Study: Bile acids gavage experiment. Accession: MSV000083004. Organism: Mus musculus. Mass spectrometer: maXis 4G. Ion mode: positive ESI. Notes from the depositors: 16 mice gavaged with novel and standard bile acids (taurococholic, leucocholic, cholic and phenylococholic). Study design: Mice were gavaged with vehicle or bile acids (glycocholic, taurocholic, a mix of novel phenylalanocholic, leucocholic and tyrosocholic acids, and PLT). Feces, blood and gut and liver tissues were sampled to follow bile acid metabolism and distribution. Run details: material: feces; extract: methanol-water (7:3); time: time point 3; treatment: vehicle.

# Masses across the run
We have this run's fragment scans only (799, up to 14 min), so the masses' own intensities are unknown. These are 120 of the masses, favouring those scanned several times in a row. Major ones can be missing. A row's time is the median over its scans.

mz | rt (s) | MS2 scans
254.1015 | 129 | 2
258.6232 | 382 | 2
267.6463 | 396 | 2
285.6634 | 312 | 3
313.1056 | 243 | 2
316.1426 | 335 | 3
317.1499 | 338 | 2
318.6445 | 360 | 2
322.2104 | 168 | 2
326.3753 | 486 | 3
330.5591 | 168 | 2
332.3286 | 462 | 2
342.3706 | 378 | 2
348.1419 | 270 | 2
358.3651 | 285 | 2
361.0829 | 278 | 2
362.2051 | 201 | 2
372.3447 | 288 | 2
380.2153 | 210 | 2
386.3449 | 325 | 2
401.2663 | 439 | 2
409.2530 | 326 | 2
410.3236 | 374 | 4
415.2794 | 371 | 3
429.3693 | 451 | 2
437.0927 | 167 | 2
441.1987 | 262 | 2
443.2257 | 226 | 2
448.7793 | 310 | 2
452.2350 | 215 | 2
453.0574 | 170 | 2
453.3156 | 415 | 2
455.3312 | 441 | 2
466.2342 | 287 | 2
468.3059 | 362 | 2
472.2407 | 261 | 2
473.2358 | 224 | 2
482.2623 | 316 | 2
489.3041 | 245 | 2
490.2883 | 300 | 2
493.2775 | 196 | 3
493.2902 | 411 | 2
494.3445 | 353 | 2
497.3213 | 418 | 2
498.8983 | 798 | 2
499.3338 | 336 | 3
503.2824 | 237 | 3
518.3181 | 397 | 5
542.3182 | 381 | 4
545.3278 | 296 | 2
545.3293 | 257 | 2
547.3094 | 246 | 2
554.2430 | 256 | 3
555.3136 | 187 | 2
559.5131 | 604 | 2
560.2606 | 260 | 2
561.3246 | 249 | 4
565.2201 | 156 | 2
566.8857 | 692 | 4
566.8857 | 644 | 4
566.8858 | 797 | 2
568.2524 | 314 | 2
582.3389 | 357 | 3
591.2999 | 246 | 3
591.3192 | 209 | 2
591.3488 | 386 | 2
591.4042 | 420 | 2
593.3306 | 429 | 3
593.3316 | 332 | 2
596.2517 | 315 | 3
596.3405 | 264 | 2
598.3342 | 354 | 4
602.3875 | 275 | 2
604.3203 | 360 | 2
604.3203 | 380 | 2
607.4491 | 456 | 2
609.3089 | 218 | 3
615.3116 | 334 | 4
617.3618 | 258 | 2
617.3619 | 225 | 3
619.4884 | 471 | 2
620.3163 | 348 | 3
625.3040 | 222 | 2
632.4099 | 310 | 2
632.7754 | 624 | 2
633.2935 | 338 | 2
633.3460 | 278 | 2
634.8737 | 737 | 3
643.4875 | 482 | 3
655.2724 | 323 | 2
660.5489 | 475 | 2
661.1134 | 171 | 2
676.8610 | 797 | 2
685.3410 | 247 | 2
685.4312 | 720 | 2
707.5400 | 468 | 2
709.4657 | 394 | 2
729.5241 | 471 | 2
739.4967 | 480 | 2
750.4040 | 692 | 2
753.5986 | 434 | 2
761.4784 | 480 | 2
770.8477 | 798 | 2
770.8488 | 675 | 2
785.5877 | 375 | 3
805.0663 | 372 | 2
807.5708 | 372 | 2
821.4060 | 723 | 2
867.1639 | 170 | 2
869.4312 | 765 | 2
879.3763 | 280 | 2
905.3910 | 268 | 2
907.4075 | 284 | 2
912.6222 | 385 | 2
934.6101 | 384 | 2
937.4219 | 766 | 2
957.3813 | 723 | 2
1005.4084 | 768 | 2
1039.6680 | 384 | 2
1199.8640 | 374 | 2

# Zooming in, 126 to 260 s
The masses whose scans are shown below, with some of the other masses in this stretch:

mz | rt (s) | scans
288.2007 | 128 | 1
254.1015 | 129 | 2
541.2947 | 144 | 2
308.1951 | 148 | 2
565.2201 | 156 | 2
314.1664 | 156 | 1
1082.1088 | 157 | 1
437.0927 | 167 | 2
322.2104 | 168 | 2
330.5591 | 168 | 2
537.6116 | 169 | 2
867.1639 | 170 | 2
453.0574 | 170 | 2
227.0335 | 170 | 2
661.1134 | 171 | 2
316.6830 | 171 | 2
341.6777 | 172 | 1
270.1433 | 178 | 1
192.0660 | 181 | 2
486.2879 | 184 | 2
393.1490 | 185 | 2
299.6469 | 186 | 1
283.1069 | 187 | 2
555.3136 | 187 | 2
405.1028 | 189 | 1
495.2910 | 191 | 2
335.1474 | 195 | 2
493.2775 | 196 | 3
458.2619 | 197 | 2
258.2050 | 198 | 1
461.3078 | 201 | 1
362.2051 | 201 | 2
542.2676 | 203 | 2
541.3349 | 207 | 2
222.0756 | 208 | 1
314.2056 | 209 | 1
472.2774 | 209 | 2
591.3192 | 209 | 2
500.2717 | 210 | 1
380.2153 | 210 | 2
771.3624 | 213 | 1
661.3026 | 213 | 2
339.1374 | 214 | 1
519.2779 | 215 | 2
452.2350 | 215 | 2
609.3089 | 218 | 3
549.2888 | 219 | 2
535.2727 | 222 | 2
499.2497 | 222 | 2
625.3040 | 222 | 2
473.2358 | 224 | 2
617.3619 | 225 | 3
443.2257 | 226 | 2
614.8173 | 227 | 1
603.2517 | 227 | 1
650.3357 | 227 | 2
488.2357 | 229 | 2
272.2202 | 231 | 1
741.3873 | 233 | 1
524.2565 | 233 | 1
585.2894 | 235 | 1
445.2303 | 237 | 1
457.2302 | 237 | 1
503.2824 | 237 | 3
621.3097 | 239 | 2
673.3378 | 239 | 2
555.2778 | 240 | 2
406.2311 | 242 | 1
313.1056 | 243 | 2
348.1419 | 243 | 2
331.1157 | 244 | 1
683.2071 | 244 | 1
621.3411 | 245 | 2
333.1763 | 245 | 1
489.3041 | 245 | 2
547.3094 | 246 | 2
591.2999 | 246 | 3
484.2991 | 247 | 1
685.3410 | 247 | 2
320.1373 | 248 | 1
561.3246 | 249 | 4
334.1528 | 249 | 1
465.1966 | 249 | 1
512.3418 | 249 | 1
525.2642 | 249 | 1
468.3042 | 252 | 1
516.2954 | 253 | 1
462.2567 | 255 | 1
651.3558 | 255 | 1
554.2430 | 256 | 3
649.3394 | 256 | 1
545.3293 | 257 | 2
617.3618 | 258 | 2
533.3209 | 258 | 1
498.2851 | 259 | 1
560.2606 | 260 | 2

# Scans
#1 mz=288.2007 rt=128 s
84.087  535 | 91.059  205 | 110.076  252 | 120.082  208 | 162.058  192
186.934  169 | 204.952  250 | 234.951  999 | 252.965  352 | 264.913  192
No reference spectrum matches. No formula scored well.

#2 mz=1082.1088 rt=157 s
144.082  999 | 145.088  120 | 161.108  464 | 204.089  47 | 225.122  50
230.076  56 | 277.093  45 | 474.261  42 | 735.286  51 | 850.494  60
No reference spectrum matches. No formula scored well. Small ions: 161.108 C10H13N2+, 144.082 C10H10N+.

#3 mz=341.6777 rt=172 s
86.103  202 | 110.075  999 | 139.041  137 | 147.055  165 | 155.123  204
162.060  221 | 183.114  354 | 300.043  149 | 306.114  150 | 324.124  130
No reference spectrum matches. No formula scored well. Small ions: 139.041 C7H7O3+.

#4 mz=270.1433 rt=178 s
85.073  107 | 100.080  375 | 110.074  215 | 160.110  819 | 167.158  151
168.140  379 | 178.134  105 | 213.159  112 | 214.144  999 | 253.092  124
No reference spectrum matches. Tentative formulas, best first: C12H20N3O4+ 0.13.

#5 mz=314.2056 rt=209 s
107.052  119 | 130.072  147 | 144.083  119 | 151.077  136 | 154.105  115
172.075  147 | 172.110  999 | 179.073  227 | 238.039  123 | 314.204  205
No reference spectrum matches. No formula scored well.

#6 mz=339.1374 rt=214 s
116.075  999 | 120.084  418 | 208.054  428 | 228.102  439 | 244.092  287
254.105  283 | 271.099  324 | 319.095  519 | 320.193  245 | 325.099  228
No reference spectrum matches. No formula scored well.

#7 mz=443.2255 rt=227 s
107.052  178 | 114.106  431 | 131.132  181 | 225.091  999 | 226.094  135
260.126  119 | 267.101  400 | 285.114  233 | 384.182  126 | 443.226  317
C23H31N4O5+; most likely C23H30N4O5 as [M+H]+. No structure assigned. Estimated probability 0.90.
Peak assignments: 260.126 C10H18N3O5+ loss of C13H13N; 267.101 C15H13N3O2+•; 285.114 C17H17O4+ loss of C6H14N4O; 384.182 C22H26NO5+ loss of CH5N3

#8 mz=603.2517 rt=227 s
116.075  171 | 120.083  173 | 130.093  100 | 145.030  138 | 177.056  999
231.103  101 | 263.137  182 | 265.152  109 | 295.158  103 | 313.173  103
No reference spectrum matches. No formula scored well.

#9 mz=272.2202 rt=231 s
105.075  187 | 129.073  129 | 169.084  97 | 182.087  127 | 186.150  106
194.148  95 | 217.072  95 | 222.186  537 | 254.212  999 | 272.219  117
Composition C15H30NO3+; not identified further. Estimated probability 0.99.
Peak assignments: 186.150 C10H20NO2+ loss of C5H10O; 222.186 C14H24NO+; 254.212 C15H28NO2+ loss of H2O

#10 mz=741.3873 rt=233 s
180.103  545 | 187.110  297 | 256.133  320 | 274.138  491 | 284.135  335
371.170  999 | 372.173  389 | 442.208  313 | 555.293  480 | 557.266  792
C36H53N8O9+; most likely C36H52N8O9 as [M+H]+. No structure assigned. A better scan would help confirm this. Estimated probability 0.86.
Peak assignments: 180.103 C10H14NO2+; 187.110 C11H13N3+•; 274.138 C6H20N5O7+

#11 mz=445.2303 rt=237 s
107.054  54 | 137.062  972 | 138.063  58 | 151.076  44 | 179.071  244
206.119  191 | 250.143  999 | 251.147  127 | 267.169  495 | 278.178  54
[M+H]+ of C24H32N2O6; best candidate, uncertain: JBIR-94, COc1cc(CCC(=O)NCCCCNC(=O)CCc2ccc(O)c(OC)c2)ccc1O. Estimated probability 0.63.
Candidates for C24H32N2O6 [M+H]+, with the chance of each: JBIR-94, COc1cc(CCC(=O)NCCCCNC(=O)CCc2ccc(O)c(OC)c2)ccc1O (63%); something else (37%)
Peak assignments: 151.076 C9H11O2+; 179.071 C10H11O3+; 206.119 C12H16NO2+; 278.178 C16H24NO3+ loss of C8H9NO3

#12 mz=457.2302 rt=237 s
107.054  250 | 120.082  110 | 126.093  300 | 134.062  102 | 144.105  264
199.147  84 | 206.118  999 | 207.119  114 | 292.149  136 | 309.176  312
Ion formula probably C25H33N2O6+. Estimated probability 0.50.
Candidates for C25H32N2O6 [M+H]+, with the chance of each: O=C(O)CCCN(CCCNC(=O)CCc1ccc(O)cc1)C(=O)CCc1ccc(O)cc1 (in silico) (12%); something else (88%)
Peak assignments: 120.082 C8H10N+; 206.118 C12H16NO2+; 292.149 C20H20O2+•; 309.176 C20H23NO2+•

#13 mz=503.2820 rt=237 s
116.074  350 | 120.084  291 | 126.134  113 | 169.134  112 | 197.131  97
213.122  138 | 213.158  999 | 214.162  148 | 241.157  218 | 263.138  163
Ion formula probably C26H39N4O6+.

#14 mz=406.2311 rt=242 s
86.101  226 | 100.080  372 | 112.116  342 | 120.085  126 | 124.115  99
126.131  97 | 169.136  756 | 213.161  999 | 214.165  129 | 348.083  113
C21H32N3O5+; most likely C21H31N3O5 as [M+H]+. No structure assigned. A better scan would help confirm this. Estimated probability 0.71.
Peak assignments: 169.136 C9H17N2O+; 213.161 C11H21N2O2+ loss of C10H11NO3

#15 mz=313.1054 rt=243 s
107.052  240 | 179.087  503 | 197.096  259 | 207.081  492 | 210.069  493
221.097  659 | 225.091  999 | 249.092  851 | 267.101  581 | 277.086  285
C18H17O5+; most likely C18H16O5 as [M+H]+. No structure assigned. Estimated probability 0.88.
Peak assignments: 179.087 C14H11+ loss of C4H6O5; 197.096 C14H13O+ loss of C4H4O4; 207.081 C15H11O+ loss of C3H6O4; 210.069 C14H10O2+•; 221.097 C16H13O+ loss of C2H4O4; 225.091 C15H13O2+ loss of C3H4O3; 249.092 C17H13O2+ loss of CH2O2 + H2O; 277.086 C18H13O3+ loss of 2 H2O

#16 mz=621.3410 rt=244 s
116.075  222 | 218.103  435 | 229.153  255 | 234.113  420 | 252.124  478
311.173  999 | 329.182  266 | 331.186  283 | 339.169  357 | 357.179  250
Ion formula probably C31H49N4O9+. Estimated probability 0.54.
Peak assignments: 218.103 C9H16NO5+; 252.124 C13H18NO4+; 339.169 C15H23N4O5+; 357.179 C15H25N4O6+

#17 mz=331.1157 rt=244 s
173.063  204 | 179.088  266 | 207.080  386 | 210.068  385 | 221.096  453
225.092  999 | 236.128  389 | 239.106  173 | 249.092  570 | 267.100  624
Ion formula probably C18H19O6+. Another ion of the same compound would help confirm this.

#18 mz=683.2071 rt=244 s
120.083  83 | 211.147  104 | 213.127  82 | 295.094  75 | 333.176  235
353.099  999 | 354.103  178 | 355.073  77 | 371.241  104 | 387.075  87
Ion formula probably C36H36NaO12+. Estimated probability 0.51.
Peak assignments: 213.127 C13H18NaO+; 387.075 C19H15O9+

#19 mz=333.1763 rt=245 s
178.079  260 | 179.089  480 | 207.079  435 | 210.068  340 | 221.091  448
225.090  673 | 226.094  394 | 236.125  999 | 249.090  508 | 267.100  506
C16H26N2NaO4+; most likely C16H26N2O4 as [M+Na]+. No structure assigned. Estimated probability 0.93.
Peak assignments: 178.079 C14H10+•; 221.091 C9H14N2NaO3+ loss of C7H12O

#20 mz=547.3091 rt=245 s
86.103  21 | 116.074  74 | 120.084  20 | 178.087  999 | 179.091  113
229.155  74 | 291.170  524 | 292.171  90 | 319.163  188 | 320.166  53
C28H43N4O7+; most likely C28H42N4O7 as [M+H]+. No structure assigned. Estimated probability 0.92.
Peak assignments: 178.087 C10H12NO2+; 229.155 C11H21N2O3+; 319.163 C12H23N4O6+

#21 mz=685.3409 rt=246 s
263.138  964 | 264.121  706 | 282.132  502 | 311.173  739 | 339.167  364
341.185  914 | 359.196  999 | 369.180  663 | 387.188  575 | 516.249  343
C35H49N4O10+; most likely C35H48N4O10 as [M+H]+. No structure assigned. Estimated probability 0.80.
Candidates for C35H48N4O10 [M+H]+, with the chance of each: CC(C)CC(NC(=O)C(Cc1ccccc1)NCC(=O)C(O)C(O)C(O)CO)C(=O)NC(Cc1ccccc1)C(=O)N1CCCC1C(=O)O (in silico) (10%); CCC(C)C(NC(=O)C(Cc1ccccc1)NCC(=O)C(O)C(O)C(O)CO)C(=O)NC(Cc1ccccc1)C(=O)N1CCCC1C(=O)O (in silico) (4%); something else (86%)
Peak assignments: 264.121 C9H18N3O6+; 282.132 C9H20N3O7+; 341.185 C15H25N4O5+; 359.196 C15H27N4O6+; 369.180 C16H25N4O6+; 387.188 C16H27N4O7+

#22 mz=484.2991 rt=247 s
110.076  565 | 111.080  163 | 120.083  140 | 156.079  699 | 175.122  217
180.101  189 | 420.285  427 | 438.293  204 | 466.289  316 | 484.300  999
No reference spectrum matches. No formula scored well.

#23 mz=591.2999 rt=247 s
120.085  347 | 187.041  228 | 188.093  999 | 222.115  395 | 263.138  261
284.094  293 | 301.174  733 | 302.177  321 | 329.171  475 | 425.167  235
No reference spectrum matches. No formula scored well.

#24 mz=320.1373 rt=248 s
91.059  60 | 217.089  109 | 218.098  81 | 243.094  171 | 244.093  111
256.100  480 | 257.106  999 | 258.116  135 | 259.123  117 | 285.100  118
Composition C19H18N3O2+; not identified further. A better scan would help confirm this.

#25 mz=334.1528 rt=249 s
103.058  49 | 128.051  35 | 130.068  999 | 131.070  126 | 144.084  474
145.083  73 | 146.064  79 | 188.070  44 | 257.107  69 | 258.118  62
Composition C20H20N3O2+; not identified further. A better scan would help confirm this. Much of the strong signal is not assigned to this ion.

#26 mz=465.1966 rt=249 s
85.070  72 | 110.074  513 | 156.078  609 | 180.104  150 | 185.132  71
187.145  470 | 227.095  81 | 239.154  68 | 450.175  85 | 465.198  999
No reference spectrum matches. No formula scored well.

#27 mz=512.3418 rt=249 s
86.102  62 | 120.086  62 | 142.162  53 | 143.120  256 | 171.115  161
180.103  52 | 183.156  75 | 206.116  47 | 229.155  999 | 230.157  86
C25H46N5O6+; most likely C25H45N5O6 as [M+H]+. No structure assigned. A better scan would help confirm this. Estimated probability 0.90.
Peak assignments: 180.103 C10H14NO2+; 229.155 C11H21N2O3+

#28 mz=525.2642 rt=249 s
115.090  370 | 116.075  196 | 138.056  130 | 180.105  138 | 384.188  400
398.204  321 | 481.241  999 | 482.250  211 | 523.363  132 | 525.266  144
Composition C26H38N4NaO6+; not identified further. Another ion of the same compound would help confirm this.

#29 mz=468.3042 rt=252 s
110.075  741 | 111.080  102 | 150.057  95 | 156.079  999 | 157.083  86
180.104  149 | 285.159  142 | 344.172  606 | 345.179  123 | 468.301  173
Ion formula probably C24H42N3O6+. A better scan would help confirm this. Much of the strong signal is not assigned to this ion.

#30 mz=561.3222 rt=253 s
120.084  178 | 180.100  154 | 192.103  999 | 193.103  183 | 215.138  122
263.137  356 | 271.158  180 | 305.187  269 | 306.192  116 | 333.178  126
C29H45N4O7+; most likely C29H44N4O7 as [M+H]+. No structure assigned. A better scan would help confirm this. Estimated probability 0.80.
Peak assignments: 192.103 C11H14NO2+; 193.103 C15H13+; 263.137 C9H19N4O5+; 305.187 C17H25N2O3+; 333.178 C13H25N4O6+

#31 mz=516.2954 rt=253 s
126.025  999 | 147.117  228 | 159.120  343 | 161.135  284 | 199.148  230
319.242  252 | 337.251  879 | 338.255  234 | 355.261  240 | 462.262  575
Composition C26H46NO7S+; not identified further. A better scan would help confirm this.

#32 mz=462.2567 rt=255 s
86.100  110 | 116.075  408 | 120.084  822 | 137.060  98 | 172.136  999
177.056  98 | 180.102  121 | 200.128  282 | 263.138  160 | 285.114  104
Ion formula probably C24H36N3O6+. Much of the strong signal is not assigned to this ion.

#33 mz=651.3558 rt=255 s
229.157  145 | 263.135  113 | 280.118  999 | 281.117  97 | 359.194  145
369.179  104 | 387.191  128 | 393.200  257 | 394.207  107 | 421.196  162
Ion formula probably C32H51N4O10+. Estimated probability 0.69.
Peak assignments: 229.157 C11H21N2O3+; 263.135 C9H19N4O5+; 387.191 C16H27N4O7+; 393.200 C15H29N4O8+; 421.196 C16H29N4O9+

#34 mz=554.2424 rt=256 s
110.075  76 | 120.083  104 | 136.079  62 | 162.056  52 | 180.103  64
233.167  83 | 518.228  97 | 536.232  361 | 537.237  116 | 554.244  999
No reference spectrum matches. No formula scored well. Mass differences fit 2 H2O to 518.228.

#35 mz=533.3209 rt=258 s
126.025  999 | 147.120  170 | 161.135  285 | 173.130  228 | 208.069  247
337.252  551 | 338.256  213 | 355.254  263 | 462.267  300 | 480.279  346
[M+NH4]+ of C26H45NO7S; probably taurohyocholic acid, CC(CCC(=O)NCCS(=O)(=O)O)C1CCC2C3C(O)C(O)C4CC(O)CCC4(C)C3CCC12C or a near isomer. Estimated probability 0.81.
Candidates for C26H45NO7S [M+NH4]+, with the chance of each: taurohyocholic acid, CC(CCC(=O)NCCS(=O)(=O)O)C1CCC2C3C(O)C(O)C4CC(O)CCC4(C)C3CCC12C (35%); CC(CCC(=O)NCCS(=O)(=O)O)C1CCC2C3(O)CCC4CC(O)CCC4(C)C3CC(O)C12C (11%); CC(CCC(=O)NCCS(=O)(=O)O)C1CCC2(O)C3C(O)CC4CC(O)CCC4(C)C3CCC12C (5%); CC(CCC(=O)NCCS(=O)(=O)O)C1CCC2C3C(O)CC4CC(O)CCC4(C)C3(O)CCC12C (3%); something else (46%)
Peak assignments: 126.025 C5H6N2S+•; 173.130 C8H17N2O2+; 480.279 C26H42NO5S+ loss of 2 H2O + NH3

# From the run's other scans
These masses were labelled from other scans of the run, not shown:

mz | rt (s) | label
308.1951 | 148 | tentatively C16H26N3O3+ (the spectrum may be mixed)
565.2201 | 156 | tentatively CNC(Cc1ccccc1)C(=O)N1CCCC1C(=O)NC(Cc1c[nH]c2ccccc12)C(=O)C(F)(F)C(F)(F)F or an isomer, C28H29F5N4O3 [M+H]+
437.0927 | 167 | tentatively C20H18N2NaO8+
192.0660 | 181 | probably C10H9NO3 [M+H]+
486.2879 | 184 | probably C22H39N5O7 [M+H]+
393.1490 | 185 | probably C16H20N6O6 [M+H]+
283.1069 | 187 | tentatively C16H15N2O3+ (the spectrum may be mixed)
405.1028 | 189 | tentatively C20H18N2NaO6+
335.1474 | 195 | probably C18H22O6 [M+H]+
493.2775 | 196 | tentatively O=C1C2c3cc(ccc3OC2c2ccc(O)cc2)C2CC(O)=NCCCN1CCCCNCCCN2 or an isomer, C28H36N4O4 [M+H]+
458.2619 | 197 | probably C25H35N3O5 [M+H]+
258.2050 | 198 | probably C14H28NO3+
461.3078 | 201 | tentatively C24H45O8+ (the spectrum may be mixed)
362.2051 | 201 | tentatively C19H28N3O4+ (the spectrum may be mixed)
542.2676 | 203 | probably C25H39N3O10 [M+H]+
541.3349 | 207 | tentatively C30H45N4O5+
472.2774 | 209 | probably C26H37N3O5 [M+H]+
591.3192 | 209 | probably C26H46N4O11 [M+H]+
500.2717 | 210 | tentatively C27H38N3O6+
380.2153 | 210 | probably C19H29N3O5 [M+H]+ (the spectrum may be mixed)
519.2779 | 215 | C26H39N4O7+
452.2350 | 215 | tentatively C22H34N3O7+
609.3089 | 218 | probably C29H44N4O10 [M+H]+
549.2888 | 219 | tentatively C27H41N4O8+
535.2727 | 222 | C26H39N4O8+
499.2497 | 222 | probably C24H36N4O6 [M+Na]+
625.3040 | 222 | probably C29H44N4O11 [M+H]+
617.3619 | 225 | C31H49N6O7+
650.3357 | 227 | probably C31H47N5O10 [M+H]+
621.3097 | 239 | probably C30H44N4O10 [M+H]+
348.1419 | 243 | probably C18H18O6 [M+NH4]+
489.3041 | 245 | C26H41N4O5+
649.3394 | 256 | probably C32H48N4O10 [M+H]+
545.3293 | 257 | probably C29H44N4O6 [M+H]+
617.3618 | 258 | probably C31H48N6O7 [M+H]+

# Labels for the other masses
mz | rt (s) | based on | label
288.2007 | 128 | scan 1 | unknown
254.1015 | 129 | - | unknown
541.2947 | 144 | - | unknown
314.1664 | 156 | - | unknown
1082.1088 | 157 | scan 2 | unknown
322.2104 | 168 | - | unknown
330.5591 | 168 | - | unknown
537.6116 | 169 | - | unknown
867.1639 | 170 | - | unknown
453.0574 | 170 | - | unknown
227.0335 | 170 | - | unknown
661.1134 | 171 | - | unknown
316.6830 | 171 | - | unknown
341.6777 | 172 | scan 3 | unknown
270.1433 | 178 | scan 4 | unknown
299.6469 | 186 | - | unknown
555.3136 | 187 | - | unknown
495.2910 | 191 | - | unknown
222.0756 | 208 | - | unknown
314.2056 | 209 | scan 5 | unknown
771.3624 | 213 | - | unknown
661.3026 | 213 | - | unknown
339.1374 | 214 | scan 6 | unknown
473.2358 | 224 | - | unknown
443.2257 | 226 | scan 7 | probably C23H30N4O5 [M+H]+
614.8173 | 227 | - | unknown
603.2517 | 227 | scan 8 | unknown
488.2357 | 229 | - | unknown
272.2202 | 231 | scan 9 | C15H30NO3+
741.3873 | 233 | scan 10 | probably C36H52N8O9 [M+H]+
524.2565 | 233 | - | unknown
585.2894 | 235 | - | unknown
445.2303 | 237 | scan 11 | tentatively JBIR-94, C24H32N2O6 [M+H]+
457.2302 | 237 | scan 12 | tentatively C25H33N2O6+
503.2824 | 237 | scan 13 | tentatively C26H39N4O6+
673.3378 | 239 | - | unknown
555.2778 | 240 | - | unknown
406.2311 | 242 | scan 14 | probably C21H31N3O5 [M+H]+
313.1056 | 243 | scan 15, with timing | probably [M+H-H2O]+ of the molecule that gives 348.1419 (C18H18O6)
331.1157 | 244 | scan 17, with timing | probably [M+H]+ of the molecule that gives 348.1419 (C18H18O6)
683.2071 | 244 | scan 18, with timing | probably [2M+Na]+ of the molecule that gives 348.1419 (C18H18O6)
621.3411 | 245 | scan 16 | tentatively C31H49N4O9+
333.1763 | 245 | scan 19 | probably C16H26N2O4 [M+Na]+
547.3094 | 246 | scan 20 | probably C28H42N4O7 [M+H]+
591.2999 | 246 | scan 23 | unknown
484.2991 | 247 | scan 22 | unknown
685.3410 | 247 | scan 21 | probably C35H48N4O10 [M+H]+
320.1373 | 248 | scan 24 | probably C19H18N3O2+
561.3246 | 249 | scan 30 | probably C29H44N4O7 [M+H]+
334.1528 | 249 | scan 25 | probably C20H20N3O2+ (the spectrum may be mixed)
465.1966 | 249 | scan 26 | unknown
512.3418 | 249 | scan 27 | probably C25H45N5O6 [M+H]+
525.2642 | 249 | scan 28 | probably C26H38N4NaO6+
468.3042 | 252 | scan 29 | tentatively C24H42N3O6+ (the spectrum may be mixed)
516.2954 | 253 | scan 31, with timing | probably [M+H]+ of the molecule that gives 533.3209 (likely taurohyocholic acid or an isomer)
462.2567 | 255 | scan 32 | tentatively C24H36N3O6+ (the spectrum may be mixed)
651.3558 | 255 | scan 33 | tentatively C32H51N4O10+
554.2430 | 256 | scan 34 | unknown
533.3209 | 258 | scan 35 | likely taurohyocholic acid or an isomer, C26H45NO7S [M+NH4]+
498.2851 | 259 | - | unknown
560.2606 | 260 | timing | probably [M+2Na-H]+ of the molecule that gives 533.3209 (likely taurohyocholic acid or an isomer)

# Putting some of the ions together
- At 243 s, 4 masses probably come from one molecule, C18H18O6: 348.1419 [M+NH4]+, 331.1157 [M+H]+, 313.1056 [M+H-H2O]+ and 683.2071 [2M+Na]+.
- At 258 s, 3 masses probably come from one molecule, likely taurohyocholic acid or an isomer (C26H45NO7S): 533.3209 [M+NH4]+, 516.2954 [M+H]+ and 560.2606 [M+2Na-H]+.